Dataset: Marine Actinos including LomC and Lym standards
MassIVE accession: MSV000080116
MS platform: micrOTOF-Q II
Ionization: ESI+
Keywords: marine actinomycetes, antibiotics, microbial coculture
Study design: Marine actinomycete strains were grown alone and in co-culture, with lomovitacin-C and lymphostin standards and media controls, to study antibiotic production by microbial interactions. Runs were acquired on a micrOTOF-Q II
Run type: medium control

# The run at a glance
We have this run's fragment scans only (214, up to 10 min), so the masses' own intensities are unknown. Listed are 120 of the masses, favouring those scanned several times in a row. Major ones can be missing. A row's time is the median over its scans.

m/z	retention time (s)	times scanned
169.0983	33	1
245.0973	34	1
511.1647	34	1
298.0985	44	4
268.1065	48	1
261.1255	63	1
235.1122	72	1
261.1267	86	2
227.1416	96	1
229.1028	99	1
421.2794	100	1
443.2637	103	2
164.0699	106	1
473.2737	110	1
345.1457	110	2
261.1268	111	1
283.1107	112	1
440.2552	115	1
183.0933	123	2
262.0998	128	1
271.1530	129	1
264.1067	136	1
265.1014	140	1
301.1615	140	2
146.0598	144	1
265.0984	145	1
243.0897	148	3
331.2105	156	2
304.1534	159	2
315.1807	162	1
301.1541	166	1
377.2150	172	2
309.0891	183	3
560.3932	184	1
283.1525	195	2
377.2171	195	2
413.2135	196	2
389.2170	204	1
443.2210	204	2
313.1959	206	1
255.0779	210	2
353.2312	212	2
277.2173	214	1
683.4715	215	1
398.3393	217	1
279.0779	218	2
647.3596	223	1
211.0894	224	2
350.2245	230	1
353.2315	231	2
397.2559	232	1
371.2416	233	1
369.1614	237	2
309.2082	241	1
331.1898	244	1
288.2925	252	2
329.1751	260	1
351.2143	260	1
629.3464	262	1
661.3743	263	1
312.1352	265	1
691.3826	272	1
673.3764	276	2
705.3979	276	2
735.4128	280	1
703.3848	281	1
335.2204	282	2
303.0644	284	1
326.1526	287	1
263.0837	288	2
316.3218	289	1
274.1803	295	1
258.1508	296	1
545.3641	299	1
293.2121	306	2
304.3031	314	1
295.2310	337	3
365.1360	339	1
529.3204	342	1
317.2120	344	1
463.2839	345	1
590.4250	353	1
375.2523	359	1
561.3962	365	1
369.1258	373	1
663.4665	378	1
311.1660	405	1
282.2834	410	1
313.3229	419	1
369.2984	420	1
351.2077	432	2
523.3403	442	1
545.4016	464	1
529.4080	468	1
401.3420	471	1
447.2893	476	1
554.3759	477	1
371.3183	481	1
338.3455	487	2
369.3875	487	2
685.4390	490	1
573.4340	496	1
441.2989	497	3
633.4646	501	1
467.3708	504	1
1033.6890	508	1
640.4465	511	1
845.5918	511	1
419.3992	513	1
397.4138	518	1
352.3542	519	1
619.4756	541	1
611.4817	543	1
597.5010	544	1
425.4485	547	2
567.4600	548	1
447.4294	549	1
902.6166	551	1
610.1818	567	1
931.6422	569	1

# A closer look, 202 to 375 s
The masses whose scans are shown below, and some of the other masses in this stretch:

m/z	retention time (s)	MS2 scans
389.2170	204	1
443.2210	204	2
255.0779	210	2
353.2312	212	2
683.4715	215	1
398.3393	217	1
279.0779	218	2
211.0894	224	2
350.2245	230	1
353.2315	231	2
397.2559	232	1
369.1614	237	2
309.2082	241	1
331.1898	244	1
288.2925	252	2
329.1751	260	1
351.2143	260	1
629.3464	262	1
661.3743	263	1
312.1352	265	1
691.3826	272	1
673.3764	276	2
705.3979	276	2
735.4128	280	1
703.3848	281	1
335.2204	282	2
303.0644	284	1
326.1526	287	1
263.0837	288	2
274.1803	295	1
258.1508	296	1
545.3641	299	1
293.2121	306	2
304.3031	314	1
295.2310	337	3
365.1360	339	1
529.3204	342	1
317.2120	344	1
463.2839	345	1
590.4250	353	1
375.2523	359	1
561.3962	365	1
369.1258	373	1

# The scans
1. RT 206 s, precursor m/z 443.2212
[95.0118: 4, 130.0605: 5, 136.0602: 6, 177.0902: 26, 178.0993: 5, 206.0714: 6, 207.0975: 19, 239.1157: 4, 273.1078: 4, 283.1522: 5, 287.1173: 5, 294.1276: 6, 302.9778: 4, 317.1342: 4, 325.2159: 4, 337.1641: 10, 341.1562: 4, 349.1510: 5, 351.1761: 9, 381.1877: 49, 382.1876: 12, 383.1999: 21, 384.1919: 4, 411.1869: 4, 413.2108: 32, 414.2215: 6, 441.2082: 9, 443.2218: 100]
C16H32N6NaO7+; most likely C16H32N6O7 as [M+Na]+. No structure assigned. A better scan would help confirm this.
Annotated peaks:
443.2218 = C16H32N6NaO7+ (precursor)
413.2108 = C15H30N6NaO6+ loss of CH2O
384.1919 = C16H26N5O6+
383.1999 = C14H28N6NaO5+ loss of C2H4O2
337.1641 = C14H21N6O4+
287.1173 = C14H15N4O3+
Possible structures for C16H32N6O7 [M+Na]+ (probability):
COCOCN(COC)c1nc(N(COC)COC)nc(N(COC)COC)n1, p=0.19
COCN(COC)c1nc(N(COC)COC)nc(N(COC)COCCO)n1 (in silico), p=0.09
none of these, p=0.72

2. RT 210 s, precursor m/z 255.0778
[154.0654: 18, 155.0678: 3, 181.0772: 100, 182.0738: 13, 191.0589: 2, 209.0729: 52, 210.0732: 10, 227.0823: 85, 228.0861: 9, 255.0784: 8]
C14H11N2O3+; most likely C14H10N2O3 as [M+H]+. No structure assigned.
Annotated peaks:
255.0784 = C14H11N2O3+ (precursor)
227.0823 = C13H11N2O2+ loss of CO
209.0729 = C13H9N2O+ loss of CH2O2
181.0772 = C12H9N2+ loss of C2H2O3
154.0654 = C11H8N+
Possible structures for C14H10N2O3 [M+H]+ (probability):
9H-Pyrido(3,4-b)indole-3-carboxylic acid, 1-acetyl-, CC(=O)c1nc(C(=O)O)cc2c1[nH]c1ccccc12, p=0.15
O=C(O)c1cc2c([nH]c3ccccc32)c(C=CO)n1 (in silico), p=0.10
none of these, p=0.75

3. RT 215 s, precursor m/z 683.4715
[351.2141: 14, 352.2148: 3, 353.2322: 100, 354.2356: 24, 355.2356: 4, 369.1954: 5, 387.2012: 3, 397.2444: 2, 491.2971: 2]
Tentative composition C36H68NaO10+.
Annotated peaks:
369.1954 = C19H29O7+

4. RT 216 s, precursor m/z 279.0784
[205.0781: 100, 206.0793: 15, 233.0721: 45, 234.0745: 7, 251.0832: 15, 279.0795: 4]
C16H11N2O3+; most likely C16H10N2O3 as [M+H]+. No structure assigned.
Annotated peaks:
279.0795 = C16H11N2O3+ (precursor)
251.0832 = C15H11N2O2+ loss of CO
233.0721 = C15H9N2O+ loss of CH2O2
205.0781 = C14H9N2+ loss of C2H2O3
Possible structures for C16H10N2O3 [M+H]+ (probability):
1-(furan-3-yl)-9H-pyrido[3,4-b]indole-3-carboxylic acid, O=C(O)c1cc2c([nH]c3ccccc32)c(-c2ccoc2)n1, p=0.17
Dehydroxymethylflazine, O=C(O)c1cc2c([nH]c3ccccc32)c(-c2ccco2)n1, p=0.15
none of these, p=0.68

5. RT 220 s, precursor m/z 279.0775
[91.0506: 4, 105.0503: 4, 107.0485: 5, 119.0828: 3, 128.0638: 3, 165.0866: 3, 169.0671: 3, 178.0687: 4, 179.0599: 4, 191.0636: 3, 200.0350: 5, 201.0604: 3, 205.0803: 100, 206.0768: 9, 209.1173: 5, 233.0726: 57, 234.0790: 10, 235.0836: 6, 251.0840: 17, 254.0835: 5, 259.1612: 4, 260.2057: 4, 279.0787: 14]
Composition C16H11N2O3+; not identified further. A better scan would help confirm this. Some main peaks are unassigned, so the spectrum may be mixed.

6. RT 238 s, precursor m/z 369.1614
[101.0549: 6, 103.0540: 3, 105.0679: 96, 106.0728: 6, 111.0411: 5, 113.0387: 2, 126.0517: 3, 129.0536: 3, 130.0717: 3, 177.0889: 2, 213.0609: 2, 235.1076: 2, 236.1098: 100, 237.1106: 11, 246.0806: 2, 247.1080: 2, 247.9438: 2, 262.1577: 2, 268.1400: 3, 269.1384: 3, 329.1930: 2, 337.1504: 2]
[M+H]+ of C24H20N2O2; best candidate, uncertain: O=C1c2ccccc2CN1Cc1cccc(CN2Cc3ccccc3C2=O)c1. A better scan would help confirm this.
Annotated peaks:
236.1098 = C16H14NO+
105.0679 = C3H9N2O2+
Possible structures for C24H20N2O2 [M+H]+ (probability):
O=C1c2ccccc2CN1Cc1cccc(CN2Cc3ccccc3C2=O)c1, p=0.65
none of these, p=0.35

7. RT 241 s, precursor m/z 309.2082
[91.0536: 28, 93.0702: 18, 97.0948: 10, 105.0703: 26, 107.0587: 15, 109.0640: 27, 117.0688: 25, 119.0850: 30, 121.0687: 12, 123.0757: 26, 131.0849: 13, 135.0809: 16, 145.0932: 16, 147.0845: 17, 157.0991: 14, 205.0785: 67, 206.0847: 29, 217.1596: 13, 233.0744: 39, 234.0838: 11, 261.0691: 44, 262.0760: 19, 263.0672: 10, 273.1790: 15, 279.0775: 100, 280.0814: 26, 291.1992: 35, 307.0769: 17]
Tentative composition C18H29O4+. Some main peaks are unassigned, so the spectrum may be mixed.

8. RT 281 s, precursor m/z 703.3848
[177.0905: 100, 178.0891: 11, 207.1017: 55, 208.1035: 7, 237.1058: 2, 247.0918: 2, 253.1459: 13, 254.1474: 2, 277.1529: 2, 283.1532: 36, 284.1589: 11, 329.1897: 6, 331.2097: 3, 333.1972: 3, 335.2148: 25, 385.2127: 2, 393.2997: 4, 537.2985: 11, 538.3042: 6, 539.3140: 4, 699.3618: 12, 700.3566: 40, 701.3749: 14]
Candidate ion formulas, none certain: C35H60O12P+, score 0.09.

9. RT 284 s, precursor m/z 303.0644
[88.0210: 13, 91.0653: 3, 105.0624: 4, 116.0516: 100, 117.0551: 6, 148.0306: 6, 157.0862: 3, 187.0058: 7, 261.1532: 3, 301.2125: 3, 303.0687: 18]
Unknown.

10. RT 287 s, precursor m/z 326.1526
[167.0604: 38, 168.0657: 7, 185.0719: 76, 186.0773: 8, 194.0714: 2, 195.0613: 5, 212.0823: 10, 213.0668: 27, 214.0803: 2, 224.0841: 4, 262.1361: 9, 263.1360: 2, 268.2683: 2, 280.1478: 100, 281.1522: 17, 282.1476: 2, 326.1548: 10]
C18H20N3O3+; most likely C18H19N3O3 as [M+H]+. No structure assigned.
Annotated peaks:
280.1478 = C17H18N3O+ loss of CH2O2
262.1361 = C17H16N3+ loss of CH2O2 + H2O
224.0841 = C13H10N3O+
213.0668 = C12H9N2O2+
212.0823 = C12H10N3O+
185.0719 = C11H9N2O+
167.0604 = C11H7N2+
Possible structures for C18H19N3O3 [M+H]+ (probability):
CCC(C)C(NC(=O)c1cc2c(cn1)[nH]c1ccccc12)C(=O)O, p=0.12
CCC(C)C(NC(=O)c1nccc2c1[nH]c1ccccc12)C(=O)O (in silico), p=0.09
CC(C)CC(NC(=O)c1cc2c(cn1)[nH]c1ccccc12)C(=O)O, p=0.05
none of these, p=0.74

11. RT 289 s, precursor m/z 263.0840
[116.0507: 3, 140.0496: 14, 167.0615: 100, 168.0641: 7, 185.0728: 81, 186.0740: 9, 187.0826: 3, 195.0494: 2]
[M+H]+ of C16H10N2O2; best candidate, uncertain: furan-2-yl(9H-pyrido[3,4-b]indol-1-yl)methanone, O=C(c1ccco1)c1nccc2c1[nH]c1ccccc12.
Annotated peaks:
167.0615 = C11H7N2+ loss of C5H4O2
140.0496 = C10H6N+
Possible structures for C16H10N2O2 [M+H]+ (probability):
furan-2-yl(9H-pyrido[3,4-b]indol-1-yl)methanone, O=C(c1ccco1)c1nccc2c1[nH]c1ccccc12, p=0.65
furan-2-yl(pyrrolo[1,2-a]quinoxalin-4-yl)methanone, O=C(c1ccco1)c1nc2ccccc2n2cccc12, p=0.03
none of these, p=0.32

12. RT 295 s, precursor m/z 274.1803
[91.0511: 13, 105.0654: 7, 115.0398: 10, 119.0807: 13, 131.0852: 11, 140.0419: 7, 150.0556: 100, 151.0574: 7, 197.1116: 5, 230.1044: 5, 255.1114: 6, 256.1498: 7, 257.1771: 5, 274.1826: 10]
Candidate ion formulas, none certain: C17H24NO2+, score 0.13.

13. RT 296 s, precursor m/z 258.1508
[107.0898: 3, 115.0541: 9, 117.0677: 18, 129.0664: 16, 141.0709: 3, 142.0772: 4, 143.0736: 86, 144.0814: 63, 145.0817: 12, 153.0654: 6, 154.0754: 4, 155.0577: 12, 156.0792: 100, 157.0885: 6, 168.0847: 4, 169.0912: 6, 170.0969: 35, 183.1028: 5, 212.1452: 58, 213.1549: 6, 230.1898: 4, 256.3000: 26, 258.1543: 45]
C16H20NO2+; most likely C16H19NO2 as [M+H]+. No structure assigned. Likely class: Carboxylic acids and derivatives.
Annotated peaks:
212.1452 = C15H18N+ loss of CH2O2
170.0969 = C12H12N+ loss of C4H8O2
156.0792 = C11H10N+
144.0814 = C10H10N+
115.0541 = C9H7+
Possible structures for C16H19NO2 [M+H]+ (probability):
4-methyl-2-(naphthalen-2-ylamino)pentanoic acid, CC(C)CC(Nc1ccc2ccccc2c1)C(=O)O, p=0.15
none of these, p=0.85

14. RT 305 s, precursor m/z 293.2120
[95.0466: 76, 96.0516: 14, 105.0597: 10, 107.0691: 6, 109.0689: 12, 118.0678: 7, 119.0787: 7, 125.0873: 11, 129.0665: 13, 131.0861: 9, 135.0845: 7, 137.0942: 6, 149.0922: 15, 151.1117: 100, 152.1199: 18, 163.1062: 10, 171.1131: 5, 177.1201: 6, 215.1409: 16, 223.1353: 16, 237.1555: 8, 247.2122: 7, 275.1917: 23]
Tentative composition C18H29O3+. Some main peaks are unassigned, so the spectrum may be mixed.

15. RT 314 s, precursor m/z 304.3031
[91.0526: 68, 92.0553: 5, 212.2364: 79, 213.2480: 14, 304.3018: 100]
Benzododecinium, CCCCCCCCCCCC[N+](C)(C)Cc1ccccc1 or a close isomer (C21H38N, [M]+). Likely class: Benzene and substituted derivatives.
Annotated peaks:
304.3018 = C21H38N+ (precursor)
212.2364 = C14H30N+ loss of C7H8
91.0526 = C7H7+

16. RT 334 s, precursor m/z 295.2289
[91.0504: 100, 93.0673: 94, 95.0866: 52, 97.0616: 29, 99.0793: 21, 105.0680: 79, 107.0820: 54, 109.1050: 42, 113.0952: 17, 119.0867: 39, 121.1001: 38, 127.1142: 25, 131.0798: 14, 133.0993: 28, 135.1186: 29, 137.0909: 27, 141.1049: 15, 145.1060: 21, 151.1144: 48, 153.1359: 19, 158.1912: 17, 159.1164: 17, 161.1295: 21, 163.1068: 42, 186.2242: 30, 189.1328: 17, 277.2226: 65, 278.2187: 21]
Composition C18H31O3+; not identified further. Some main peaks are unassigned, so the spectrum may be mixed.

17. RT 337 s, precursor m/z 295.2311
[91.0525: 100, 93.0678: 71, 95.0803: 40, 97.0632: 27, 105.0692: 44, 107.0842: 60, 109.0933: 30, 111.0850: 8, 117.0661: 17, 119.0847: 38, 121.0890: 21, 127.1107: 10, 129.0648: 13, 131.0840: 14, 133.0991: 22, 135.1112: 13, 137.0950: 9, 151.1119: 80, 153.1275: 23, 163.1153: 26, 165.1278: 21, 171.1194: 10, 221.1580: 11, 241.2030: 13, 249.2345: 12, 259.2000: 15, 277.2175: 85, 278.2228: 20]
Tentative composition C18H31O3+.
Annotated peaks:
277.2175 = C18H29O2+ loss of H2O
165.1278 = C11H17O+
153.1275 = C10H17O+
151.1119 = C10H15O+
137.0950 = C9H13O+
131.0840 = C10H11+
127.1107 = C8H15O+
119.0847 = C9H11+
107.0842 = C8H11+
105.0692 = C8H9+
97.0632 = C6H9O+
91.0525 = C7H7+

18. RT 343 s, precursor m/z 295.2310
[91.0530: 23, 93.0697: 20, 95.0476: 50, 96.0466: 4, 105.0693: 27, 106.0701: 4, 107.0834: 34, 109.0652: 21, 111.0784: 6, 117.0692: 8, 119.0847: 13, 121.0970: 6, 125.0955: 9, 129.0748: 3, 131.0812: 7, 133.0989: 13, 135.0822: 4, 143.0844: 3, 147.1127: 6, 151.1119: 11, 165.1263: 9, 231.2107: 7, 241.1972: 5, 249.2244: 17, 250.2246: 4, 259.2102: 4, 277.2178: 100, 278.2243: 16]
Composition C18H31O3+; not identified further.
Annotated peaks:
277.2178 = C18H29O2+ loss of H2O
249.2244 = C17H29O+ loss of CH2O2
241.1972 = C18H25+ loss of 3 H2O
231.2107 = C17H27+ loss of CH2O2 + H2O
165.1263 = C11H17O+
151.1119 = C10H15O+
135.0822 = C9H11O+
125.0955 = C8H13O+
119.0847 = C9H11+
117.0692 = C9H9+
109.0652 = C7H9O+
105.0693 = C8H9+
95.0476 = C6H7O+
93.0697 = C7H9+
91.0530 = C7H7+

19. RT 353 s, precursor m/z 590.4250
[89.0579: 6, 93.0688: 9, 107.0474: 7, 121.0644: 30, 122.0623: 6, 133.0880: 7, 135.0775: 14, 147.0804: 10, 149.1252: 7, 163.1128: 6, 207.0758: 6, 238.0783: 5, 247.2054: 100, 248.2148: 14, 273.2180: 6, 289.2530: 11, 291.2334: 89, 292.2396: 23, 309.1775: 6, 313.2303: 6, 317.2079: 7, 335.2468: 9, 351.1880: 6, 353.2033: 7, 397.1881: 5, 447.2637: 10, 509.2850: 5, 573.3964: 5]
[M+NH4]+ of C31H56O9; best candidate, uncertain: CCCCCCCCCc1ccc(OCCOCCOCCOCCOCCOCCOCCOCCO)cc1.
Annotated peaks:
573.3964 = C31H57O9+ loss of NH3
447.2637 = C22H39O9+
335.2468 = C17H35O6+
317.2079 = C20H29O3+
291.2334 = C19H31O2+
289.2530 = C20H33O+
247.2054 = C17H27O+
163.1128 = C11H15O+
147.0804 = C10H11O+
121.0644 = C8H9O+
107.0474 = C7H7O+
93.0688 = C7H9+
Possible structures for C31H56O9 [M+NH4]+ (probability):
CCCCCCCCCc1ccc(OCCOCCOCCOCCOCCOCCOCCOCCO)cc1, p=0.68
none of these, p=0.32

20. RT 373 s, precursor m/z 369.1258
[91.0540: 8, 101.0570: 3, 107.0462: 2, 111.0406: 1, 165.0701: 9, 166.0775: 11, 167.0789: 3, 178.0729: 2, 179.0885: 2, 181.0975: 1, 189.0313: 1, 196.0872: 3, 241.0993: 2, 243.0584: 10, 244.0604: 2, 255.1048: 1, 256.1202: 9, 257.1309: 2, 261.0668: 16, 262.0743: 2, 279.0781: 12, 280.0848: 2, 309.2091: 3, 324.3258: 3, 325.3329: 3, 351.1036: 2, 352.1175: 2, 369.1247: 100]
C21H22O4P+; most likely C21H21O4P as [M+H]+. No structure assigned. Likely class: Organic phosphoric acids and derivatives.
Annotated peaks:
369.1247 = C21H22O4P+ (precursor)
261.0668 = C14H14O3P+
257.1309 = C20H17+
189.0313 = C7H10O4P+
165.0701 = C13H9+
91.0540 = C7H7+
Possible structures for C21H21O4P [M+H]+ (probability):
Tri-o-tolyl phosphate, Cc1ccccc1OP(=O)(Oc1ccccc1C)Oc1ccccc1C, p=0.21
Tris(4-methylphenyl) phosphate, Cc1ccc(OP(=O)(Oc2ccc(C)cc2)Oc2ccc(C)cc2)cc1, p=0.15
Tri-m-Tolyl Phosphate, Cc1cccc(OP(=O)(Oc2cccc(C)c2)Oc2cccc(C)c2)c1, p=0.11
Cc1ccc(OP(=O)(Oc2cccc(C)c2)Oc2cccc(C)c2)cc1, p=0.03
none of these, p=0.50

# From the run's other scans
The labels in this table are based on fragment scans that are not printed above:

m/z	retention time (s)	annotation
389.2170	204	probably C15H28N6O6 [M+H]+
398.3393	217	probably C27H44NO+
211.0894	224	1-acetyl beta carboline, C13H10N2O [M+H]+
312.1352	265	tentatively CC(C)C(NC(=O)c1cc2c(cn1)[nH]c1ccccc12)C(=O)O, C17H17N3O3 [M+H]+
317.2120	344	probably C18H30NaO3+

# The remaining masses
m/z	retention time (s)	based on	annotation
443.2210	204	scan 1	probably C16H32N6O7 [M+Na]+
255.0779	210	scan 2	probably C14H10N2O3 [M+H]+
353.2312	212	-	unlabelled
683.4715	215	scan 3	tentatively C36H68NaO10+
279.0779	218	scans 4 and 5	probably C16H10N2O3 [M+H]+
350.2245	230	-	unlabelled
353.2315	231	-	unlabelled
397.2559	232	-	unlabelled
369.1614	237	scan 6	tentatively O=C1c2ccccc2CN1Cc1cccc(CN2Cc3ccccc3C2=O)c1, C24H20N2O2 [M+H]+
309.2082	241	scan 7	tentatively C18H29O4+ (the spectrum may be mixed)
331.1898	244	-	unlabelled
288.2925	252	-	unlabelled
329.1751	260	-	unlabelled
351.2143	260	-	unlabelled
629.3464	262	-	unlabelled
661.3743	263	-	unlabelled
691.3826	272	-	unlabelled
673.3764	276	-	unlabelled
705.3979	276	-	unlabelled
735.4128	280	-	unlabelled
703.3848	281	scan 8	unlabelled
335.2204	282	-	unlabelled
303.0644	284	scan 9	unlabelled
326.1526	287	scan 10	probably C18H19N3O3 [M+H]+
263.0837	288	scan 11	tentatively furan-2-yl(9H-pyrido[3,4-b]indol-1-yl)methanone, C16H10N2O2 [M+H]+
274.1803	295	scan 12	unlabelled
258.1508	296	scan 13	probably C16H19NO2 [M+H]+
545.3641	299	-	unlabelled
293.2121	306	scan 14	tentatively C18H29O3+ (the spectrum may be mixed)
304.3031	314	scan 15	Benzododecinium or an isomer, C21H38N [M]+, usually a lab contaminant
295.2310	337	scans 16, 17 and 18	probably C18H31O3+ (the spectrum may be mixed)
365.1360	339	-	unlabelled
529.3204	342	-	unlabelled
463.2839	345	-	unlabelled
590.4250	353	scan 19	tentatively CCCCCCCCCc1ccc(OCCOCCOCCOCCOCCOCCOCCOCCO)cc1, C31H56O9 [M+NH4]+, usually a lab contaminant
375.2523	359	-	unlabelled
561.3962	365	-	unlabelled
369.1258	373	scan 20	probably C21H21O4P [M+H]+